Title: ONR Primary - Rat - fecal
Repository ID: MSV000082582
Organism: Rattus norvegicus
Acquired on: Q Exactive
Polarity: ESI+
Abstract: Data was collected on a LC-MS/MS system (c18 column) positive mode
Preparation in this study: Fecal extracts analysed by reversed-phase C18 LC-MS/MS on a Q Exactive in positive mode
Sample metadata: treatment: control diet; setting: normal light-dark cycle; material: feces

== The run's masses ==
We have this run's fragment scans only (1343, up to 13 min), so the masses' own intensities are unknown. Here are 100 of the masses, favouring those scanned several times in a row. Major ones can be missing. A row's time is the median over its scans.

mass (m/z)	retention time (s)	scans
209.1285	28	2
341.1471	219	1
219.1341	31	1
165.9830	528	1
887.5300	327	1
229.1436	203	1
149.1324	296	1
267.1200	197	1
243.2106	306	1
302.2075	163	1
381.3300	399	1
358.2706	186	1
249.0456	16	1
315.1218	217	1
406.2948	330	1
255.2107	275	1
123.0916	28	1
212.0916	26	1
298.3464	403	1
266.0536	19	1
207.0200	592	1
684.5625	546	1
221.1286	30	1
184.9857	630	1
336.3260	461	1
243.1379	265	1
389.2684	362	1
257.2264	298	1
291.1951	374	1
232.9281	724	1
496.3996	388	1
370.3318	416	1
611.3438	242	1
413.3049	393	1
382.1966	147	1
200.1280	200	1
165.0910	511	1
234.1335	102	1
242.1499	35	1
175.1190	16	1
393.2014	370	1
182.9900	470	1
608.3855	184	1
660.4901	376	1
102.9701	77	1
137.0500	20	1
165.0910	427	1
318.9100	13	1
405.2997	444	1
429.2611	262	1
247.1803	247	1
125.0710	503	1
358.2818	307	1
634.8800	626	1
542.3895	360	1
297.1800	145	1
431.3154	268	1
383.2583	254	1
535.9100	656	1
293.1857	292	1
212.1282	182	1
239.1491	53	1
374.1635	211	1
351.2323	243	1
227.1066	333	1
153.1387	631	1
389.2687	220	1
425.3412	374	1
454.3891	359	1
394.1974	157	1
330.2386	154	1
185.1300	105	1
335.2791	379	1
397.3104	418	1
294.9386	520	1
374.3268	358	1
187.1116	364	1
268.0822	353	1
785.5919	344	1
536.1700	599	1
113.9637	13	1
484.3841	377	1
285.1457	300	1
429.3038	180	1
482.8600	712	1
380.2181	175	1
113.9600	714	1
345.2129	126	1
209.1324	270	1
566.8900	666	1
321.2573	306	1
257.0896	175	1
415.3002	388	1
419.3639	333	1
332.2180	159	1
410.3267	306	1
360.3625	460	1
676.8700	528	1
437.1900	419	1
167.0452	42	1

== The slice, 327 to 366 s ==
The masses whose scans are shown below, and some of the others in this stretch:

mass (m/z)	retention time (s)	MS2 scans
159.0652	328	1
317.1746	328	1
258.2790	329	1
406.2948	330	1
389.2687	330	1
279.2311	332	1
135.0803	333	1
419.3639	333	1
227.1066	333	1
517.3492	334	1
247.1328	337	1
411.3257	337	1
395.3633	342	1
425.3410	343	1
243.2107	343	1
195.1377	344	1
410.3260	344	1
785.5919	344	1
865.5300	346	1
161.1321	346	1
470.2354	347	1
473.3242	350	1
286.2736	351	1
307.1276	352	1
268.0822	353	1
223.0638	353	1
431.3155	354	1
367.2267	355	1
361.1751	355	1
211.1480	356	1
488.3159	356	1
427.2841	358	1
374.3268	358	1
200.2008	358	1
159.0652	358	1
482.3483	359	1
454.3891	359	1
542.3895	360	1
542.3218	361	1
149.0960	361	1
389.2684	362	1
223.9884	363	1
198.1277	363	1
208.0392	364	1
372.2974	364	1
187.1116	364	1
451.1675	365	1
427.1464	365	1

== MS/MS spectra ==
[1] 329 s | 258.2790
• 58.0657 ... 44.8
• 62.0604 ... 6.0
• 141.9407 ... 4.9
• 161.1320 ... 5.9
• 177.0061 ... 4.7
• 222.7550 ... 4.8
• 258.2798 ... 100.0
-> Composition C16H36NO+; not identified further.
Peak assignments: 58.0657 = C3H8N+; 62.0604 = C2H8NO+ (loss of C14H28); 258.2798 = C16H36NO+ precursor

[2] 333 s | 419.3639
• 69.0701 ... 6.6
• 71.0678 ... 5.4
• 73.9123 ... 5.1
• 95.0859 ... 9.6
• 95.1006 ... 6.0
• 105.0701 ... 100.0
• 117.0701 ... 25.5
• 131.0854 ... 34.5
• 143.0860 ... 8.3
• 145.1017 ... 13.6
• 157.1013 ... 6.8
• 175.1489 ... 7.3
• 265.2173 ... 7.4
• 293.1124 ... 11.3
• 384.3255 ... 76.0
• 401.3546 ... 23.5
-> C26H47N2O2+; most likely C26H46N2O2 as [M+H]+. No structure assigned.
Peak assignments: 69.0701 = C5H9+; 95.0859 = C7H11+; 105.0701 = C8H9+; 117.0701 = C9H9+; 131.0854 = C10H11+; 143.0860 = C11H11+; 145.1017 = C11H13+; 157.1013 = C12H13+; 175.1489 = C13H19+; 265.2173 = C17H29O2+ (loss of C9H18N2); 384.3255 = C26H42NO+ (loss of H2O + NH3); 401.3546 = C26H45N2O+ (loss of H2O)

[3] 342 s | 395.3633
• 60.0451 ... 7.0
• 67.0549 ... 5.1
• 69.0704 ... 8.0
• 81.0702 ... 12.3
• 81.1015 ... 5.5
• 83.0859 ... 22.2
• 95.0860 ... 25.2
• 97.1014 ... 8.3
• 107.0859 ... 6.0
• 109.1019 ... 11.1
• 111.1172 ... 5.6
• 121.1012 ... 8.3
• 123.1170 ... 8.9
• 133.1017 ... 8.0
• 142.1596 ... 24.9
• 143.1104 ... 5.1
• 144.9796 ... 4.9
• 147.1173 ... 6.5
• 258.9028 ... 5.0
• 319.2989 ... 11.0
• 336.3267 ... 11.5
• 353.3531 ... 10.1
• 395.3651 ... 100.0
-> Tentative composition C24H47N2O2+.
Peak assignments: 60.0451 = C2H6NO+; 67.0549 = C5H7+; 69.0704 = C5H9+; 81.0702 = C6H9+; 83.0859 = C6H11+; 95.0860 = C7H11+; 97.1014 = C7H13+; 107.0859 = C8H11+; 109.1019 = C8H13+; 111.1172 = C8H15+; 121.1012 = C9H13+; 123.1170 = C9H15+; 133.1017 = C10H13+; 142.1596 = C9H20N+; 147.1173 = C11H15+; 319.2989 = C22H39O+ (loss of C2H8N2O); 336.3267 = C22H42NO+ (loss of C2H5NO); 353.3531 = C22H45N2O+ (loss of C2H2O); 395.3651 = C24H47N2O2+ precursor

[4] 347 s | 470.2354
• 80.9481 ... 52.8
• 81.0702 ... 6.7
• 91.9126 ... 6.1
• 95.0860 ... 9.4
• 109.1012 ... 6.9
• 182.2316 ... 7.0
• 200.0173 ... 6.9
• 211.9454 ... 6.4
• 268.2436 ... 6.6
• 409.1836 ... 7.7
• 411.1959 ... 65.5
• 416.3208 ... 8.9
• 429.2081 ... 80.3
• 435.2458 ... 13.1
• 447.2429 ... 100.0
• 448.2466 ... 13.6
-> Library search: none. No confident formula. Low-mass fragments fit 109.1012 C8H13+, 95.0860 C7H11+, 81.0702 C6H9+.

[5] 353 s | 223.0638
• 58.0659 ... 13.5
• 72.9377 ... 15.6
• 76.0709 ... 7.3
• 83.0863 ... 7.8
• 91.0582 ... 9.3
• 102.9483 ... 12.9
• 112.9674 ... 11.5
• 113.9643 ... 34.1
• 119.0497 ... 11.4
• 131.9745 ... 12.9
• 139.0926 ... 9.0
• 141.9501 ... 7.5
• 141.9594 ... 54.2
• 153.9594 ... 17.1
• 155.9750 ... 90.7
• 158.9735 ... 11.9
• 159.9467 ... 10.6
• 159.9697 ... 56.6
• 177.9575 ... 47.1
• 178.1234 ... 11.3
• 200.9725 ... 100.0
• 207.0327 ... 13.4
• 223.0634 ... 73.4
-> Reads as inorganic or metal-containing ion. This scan alone may not settle the call.

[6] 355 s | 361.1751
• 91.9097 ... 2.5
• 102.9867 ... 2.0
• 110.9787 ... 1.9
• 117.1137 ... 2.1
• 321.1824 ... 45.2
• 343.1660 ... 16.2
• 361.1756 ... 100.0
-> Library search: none. Tentative formulas, best first: C19H25N2O5+, score 0.58. Top candidate: [M+H]+ of C19H24N2O5. Mass differences fit H2O to 343.1660.

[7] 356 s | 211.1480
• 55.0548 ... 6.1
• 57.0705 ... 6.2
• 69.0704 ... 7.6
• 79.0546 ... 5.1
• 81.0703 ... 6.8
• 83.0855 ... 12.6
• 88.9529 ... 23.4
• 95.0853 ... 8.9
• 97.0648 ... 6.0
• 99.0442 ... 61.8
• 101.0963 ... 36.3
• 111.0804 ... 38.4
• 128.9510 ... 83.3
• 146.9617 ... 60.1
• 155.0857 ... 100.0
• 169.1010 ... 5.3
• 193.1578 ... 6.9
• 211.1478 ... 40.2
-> Composition C16H19+; not identified further. This scan alone may not settle the call. Some main peaks are unassigned, so the spectrum may be mixed.

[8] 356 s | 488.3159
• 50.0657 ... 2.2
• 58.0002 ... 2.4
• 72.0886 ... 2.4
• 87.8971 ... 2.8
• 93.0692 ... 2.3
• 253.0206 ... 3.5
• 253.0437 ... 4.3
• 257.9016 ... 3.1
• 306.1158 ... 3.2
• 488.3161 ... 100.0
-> Tentative composition C27H47NNaO3S+. Another ion of the same compound would help confirm this.

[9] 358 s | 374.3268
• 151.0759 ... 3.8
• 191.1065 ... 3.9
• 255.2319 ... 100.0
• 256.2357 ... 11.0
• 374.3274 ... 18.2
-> Tentative composition C21H44NO4+.
Peak assignments: 255.2319 = C16H31O2+ (loss of C5H13NO2); 374.3274 = C21H44NO4+ precursor

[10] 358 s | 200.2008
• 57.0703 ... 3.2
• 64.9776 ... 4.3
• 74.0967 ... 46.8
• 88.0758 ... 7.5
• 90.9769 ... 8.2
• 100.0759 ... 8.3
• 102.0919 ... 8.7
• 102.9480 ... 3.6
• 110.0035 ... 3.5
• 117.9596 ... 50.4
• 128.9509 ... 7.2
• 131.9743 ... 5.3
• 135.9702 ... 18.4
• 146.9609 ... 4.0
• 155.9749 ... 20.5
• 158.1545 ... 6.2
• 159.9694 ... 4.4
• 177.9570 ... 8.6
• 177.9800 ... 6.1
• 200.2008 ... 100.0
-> C12H26NO+; most likely C12H25NO as [M+H]+. No structure assigned.

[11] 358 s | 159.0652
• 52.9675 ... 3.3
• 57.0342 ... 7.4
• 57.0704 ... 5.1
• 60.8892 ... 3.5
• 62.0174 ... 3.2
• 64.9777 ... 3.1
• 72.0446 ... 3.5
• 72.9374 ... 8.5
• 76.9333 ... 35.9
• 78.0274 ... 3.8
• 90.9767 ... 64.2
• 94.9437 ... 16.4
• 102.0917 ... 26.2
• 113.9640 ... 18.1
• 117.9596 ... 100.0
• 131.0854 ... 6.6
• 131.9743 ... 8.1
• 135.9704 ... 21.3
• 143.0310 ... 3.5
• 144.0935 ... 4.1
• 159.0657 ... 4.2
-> Reads as inorganic or metal-containing ion.

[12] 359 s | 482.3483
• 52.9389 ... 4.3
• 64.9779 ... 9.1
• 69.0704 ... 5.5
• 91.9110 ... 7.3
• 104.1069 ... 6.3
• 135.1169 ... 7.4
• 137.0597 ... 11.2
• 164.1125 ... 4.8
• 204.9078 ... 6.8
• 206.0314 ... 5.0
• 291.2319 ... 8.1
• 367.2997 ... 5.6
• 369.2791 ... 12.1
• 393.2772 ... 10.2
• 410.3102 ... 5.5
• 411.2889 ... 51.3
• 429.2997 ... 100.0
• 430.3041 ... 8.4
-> C27H48NO6+; most likely C27H44O6 as [M+NH4]+. No structure assigned.
Peak assignments: 69.0704 = C5H9+; 135.1169 = C10H15+; 137.0597 = C8H9O2+; 291.2319 = C19H31O2+ (loss of C8H17NO4); 367.2997 = C26H39O+; 369.2791 = C25H37O2+; 411.2889 = C27H39O3+; 429.2997 = C27H41O4+ (loss of 2 H2O + NH3)
Candidates for C27H44O6 [M+NH4]+, with the chance of each: 0.13 Ecdysone, CC(C(O)CCC(C)(C)O)C1CCC2(O)C3=CC(=O)C4CC(O)C(O)CC4(C)C3CCC12C; 0.04 CC(=CCCC(C)C1CCC2C3C(O)C(O)C4CC(O)CCC4(C)C3CC(O)C12C)C(=O)O; 0.03 CC(CCCC(C)C1CCC2C3C(CCC12C)C1(C)CCC(O)(O)CC1=CC3(O)O)C(=O)O; 0.80 none of these

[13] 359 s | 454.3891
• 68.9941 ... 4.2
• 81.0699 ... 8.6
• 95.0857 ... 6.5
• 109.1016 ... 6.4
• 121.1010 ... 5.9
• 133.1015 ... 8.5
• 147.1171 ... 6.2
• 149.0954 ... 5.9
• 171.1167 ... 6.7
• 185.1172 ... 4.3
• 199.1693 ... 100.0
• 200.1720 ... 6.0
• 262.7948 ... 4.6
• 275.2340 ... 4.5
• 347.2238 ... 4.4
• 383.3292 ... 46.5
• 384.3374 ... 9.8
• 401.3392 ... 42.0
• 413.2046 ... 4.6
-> Tentatively 5beta-cholestane-3alpha,7alpha,12alpha,26-tetrol, CC(CO)CCCC(C)C1CCC2C3C(O)CC4CC(O)CCC4(C)C3CC(O)C12C or a related isomer (C27H48O4, [M+NH4]+). Likely class: Steroids and steroid derivatives.
Peak assignments: 81.0699 = C6H9+; 95.0857 = C7H11+; 109.1016 = C8H13+; 121.1010 = C9H13+; 133.1015 = C10H13+; 147.1171 = C11H15+; 149.0954 = C10H13O+; 171.1167 = C13H15+; 185.1172 = C10H17O3+; 199.1693 = C12H23O2+
Candidates for C27H48O4 [M+NH4]+, with the chance of each: 0.15 5beta-cholestane-3alpha,7alpha,12alpha,26-tetrol, CC(CO)CCCC(C)C1CCC2C3C(O)CC4CC(O)CCC4(C)C3CC(O)C12C; 0.06 5beta-Cholestane-3alpha,7alpha,12alpha,23-tetrol, CC(C)CC(O)CC(C)C1CCC2C3C(O)CC4CC(O)CCC4(C)C3CC(O)C12C; 0.05 5beta-cholestane-3alpha,7alpha,12alpha,24-tetrol, CC(C)C(O)CCC(C)C1CCC2C3C(O)CC4CC(O)CCC4(C)C3CC(O)C12C; 0.04 CCC1C(O)C2C(CC(O)C3(C)C(C(C)CC(C)CO)CCC23)C2(C)CCC(O)CC12; 0.03 Cholestane-3,7,12,25-tetrol, CC(CCCC(C)(C)O)C1CCC2C3C(O)CC4CC(O)CCC4(C)C3CC(O)C12C; 0.67 none of these

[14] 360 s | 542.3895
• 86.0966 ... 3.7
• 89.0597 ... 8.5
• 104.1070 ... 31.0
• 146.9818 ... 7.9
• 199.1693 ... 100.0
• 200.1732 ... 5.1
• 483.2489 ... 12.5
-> Composition C26H56NO10+; not identified further. Likely class: Fatty Acyls.
Peak assignments: 89.0597 = C4H9O2+; 199.1693 = C12H23O2+

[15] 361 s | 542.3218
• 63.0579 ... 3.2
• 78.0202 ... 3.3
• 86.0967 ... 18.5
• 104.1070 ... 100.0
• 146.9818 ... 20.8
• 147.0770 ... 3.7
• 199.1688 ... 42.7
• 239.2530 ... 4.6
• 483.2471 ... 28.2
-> C26H50NNaO7P+; most likely C26H50NO7P as [M+Na]+. No structure assigned. Likely class: Glycerophospholipids.
Peak assignments: 86.0967 = C5H12N+; 104.1070 = C5H14NO+; 146.9818 = C2H5NaO4P+; 199.1688 = C12H23O2+; 483.2471 = C23H41NaO7P+ (loss of C3H9N)

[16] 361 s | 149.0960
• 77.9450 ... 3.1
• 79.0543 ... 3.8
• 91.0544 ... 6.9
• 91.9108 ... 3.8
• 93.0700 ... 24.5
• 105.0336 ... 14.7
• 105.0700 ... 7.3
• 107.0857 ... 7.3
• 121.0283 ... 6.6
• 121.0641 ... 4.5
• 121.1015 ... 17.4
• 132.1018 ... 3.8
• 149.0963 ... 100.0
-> C10H13O+; most likely C10H12O as [M+H]+. No structure assigned.
Peak assignments: 79.0543 = C6H7+ (loss of C4H6O); 91.0544 = C7H7+ (loss of C3H6O); 93.0700 = C7H9+ (loss of C3H4O); 105.0336 = C7H5O+ (loss of C3H8); 105.0700 = C8H9+ (loss of C2H4O); 107.0857 = C8H11+ (loss of C2H2O); 121.0641 = C8H9O+ (loss of C2H4); 121.1015 = C9H13+ (loss of CO); 149.0963 = C10H13O+ precursor
Candidates for C10H12O [M+H]+, with the chance of each: 0.09 Mesitaldehyde, Cc1cc(C)c(C=O)c(C)c1; 0.03 Cuminaldehyde, CC(C)c1ccc(C=O)cc1; 0.03 2,4,5-trimethylbenzaldehyde, Cc1cc(C)c(C=O)cc1C; 0.85 none of these

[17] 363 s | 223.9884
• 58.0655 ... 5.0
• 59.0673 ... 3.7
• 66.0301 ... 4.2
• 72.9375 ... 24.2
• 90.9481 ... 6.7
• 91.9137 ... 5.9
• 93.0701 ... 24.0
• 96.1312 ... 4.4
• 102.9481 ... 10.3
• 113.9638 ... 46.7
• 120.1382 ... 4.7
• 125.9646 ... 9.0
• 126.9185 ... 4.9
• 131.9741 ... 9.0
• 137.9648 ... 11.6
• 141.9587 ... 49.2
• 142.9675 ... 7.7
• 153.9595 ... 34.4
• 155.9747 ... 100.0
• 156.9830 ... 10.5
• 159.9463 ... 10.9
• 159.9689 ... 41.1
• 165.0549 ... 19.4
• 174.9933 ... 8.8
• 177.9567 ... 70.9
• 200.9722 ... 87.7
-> Reads as inorganic or metal-containing ion.

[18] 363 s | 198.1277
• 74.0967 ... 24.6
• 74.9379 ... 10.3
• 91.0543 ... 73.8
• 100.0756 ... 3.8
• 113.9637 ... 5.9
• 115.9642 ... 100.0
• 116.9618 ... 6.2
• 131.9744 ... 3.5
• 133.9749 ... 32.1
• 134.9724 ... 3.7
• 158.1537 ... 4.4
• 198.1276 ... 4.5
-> Composition C14H16N+; not identified further. Some main peaks are unassigned, so the spectrum may be mixed.

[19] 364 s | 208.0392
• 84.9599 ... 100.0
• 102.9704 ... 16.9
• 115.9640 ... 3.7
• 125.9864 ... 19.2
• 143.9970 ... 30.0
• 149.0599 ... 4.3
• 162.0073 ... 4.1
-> Probably not a sample metabolite as such: calcium adduct ion, CaC7H10N3O2+.

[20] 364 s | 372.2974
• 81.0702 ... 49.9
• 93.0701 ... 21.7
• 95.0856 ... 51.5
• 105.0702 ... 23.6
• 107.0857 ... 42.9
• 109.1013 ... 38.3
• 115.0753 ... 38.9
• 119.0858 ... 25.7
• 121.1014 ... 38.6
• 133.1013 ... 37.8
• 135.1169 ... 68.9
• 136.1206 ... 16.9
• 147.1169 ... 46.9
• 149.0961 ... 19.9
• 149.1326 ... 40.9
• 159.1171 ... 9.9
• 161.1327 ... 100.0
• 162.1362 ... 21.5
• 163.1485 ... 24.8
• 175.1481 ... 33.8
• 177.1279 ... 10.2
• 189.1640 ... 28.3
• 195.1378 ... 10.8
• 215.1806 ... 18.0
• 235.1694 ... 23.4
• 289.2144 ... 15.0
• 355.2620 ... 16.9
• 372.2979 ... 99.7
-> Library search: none. No confident formula. Low-mass fragments fit 163.1485 C12H19+, 161.1327 C12H17+, 159.1171 C12H15+, 149.1326 C11H17+, 149.0961 C10H13O+, 147.1169 C11H15+, 135.1169 C10H15+, 133.1013 C10H13+, 121.1014 C9H13+, 119.0858 C9H11+, 115.0753 C6H11O2+, 109.1013 C8H13+, 107.0857 C8H11+, 105.0702 C8H9+, 95.0856 C7H11+, 93.0701 C7H9+, 81.0702 C6H9+.

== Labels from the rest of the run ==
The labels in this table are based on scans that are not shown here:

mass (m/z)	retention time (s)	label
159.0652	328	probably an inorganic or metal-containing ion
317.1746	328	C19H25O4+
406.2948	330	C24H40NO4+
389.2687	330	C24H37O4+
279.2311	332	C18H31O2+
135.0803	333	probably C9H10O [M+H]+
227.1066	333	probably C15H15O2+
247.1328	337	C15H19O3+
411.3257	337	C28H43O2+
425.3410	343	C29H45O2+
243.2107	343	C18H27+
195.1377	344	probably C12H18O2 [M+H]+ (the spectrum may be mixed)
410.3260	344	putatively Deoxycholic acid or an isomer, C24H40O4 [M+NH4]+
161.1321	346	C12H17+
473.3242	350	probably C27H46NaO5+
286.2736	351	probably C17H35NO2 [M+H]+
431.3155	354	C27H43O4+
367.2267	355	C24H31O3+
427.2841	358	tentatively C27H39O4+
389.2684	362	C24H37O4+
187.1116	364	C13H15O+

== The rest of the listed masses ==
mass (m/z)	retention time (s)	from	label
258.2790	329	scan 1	C16H36NO+
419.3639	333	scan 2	probably C26H46N2O2 [M+H]+
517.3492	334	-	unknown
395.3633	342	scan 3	tentatively C24H47N2O2+
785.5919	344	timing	probably [2M+H]+ of the molecule that gives 410.3260 (putatively Deoxycholic acid or an isomer)
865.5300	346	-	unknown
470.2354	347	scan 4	unknown
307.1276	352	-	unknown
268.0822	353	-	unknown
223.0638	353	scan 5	probably an inorganic or metal-containing ion
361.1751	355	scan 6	unknown
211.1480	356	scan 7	probably C16H19+ (the spectrum may be mixed)
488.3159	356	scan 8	tentatively C27H47NNaO3S+
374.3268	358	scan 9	tentatively C21H44NO4+
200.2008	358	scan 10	probably C12H25NO [M+H]+
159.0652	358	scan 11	probably an inorganic or metal-containing ion
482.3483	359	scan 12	probably C27H44O6 [M+NH4]+
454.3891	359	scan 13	tentatively 5beta-cholestane-3alpha,7alpha,12alpha,26-tetrol or an isomer, C27H48O4 [M+NH4]+
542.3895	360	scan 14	C26H56NO10+
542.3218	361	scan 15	probably C26H50NO7P [M+Na]+
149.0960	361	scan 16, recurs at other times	probably C10H12O [M+H]+ (perhaps background, or a peak's tail)
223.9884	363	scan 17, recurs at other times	probably an inorganic or metal-containing ion (perhaps background, or a peak's tail)
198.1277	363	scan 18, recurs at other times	probably C14H16N+ (the spectrum may be mixed) (perhaps background, or a peak's tail)
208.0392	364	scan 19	probably a calcium adduct ion
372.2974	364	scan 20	unknown
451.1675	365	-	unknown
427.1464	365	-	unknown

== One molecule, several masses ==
- At 344 s, 2 masses probably come from one molecule, putatively Deoxycholic acid or an isomer (C24H40O4): 410.3260 [M+NH4]+ and 785.5919 [2M+H]+.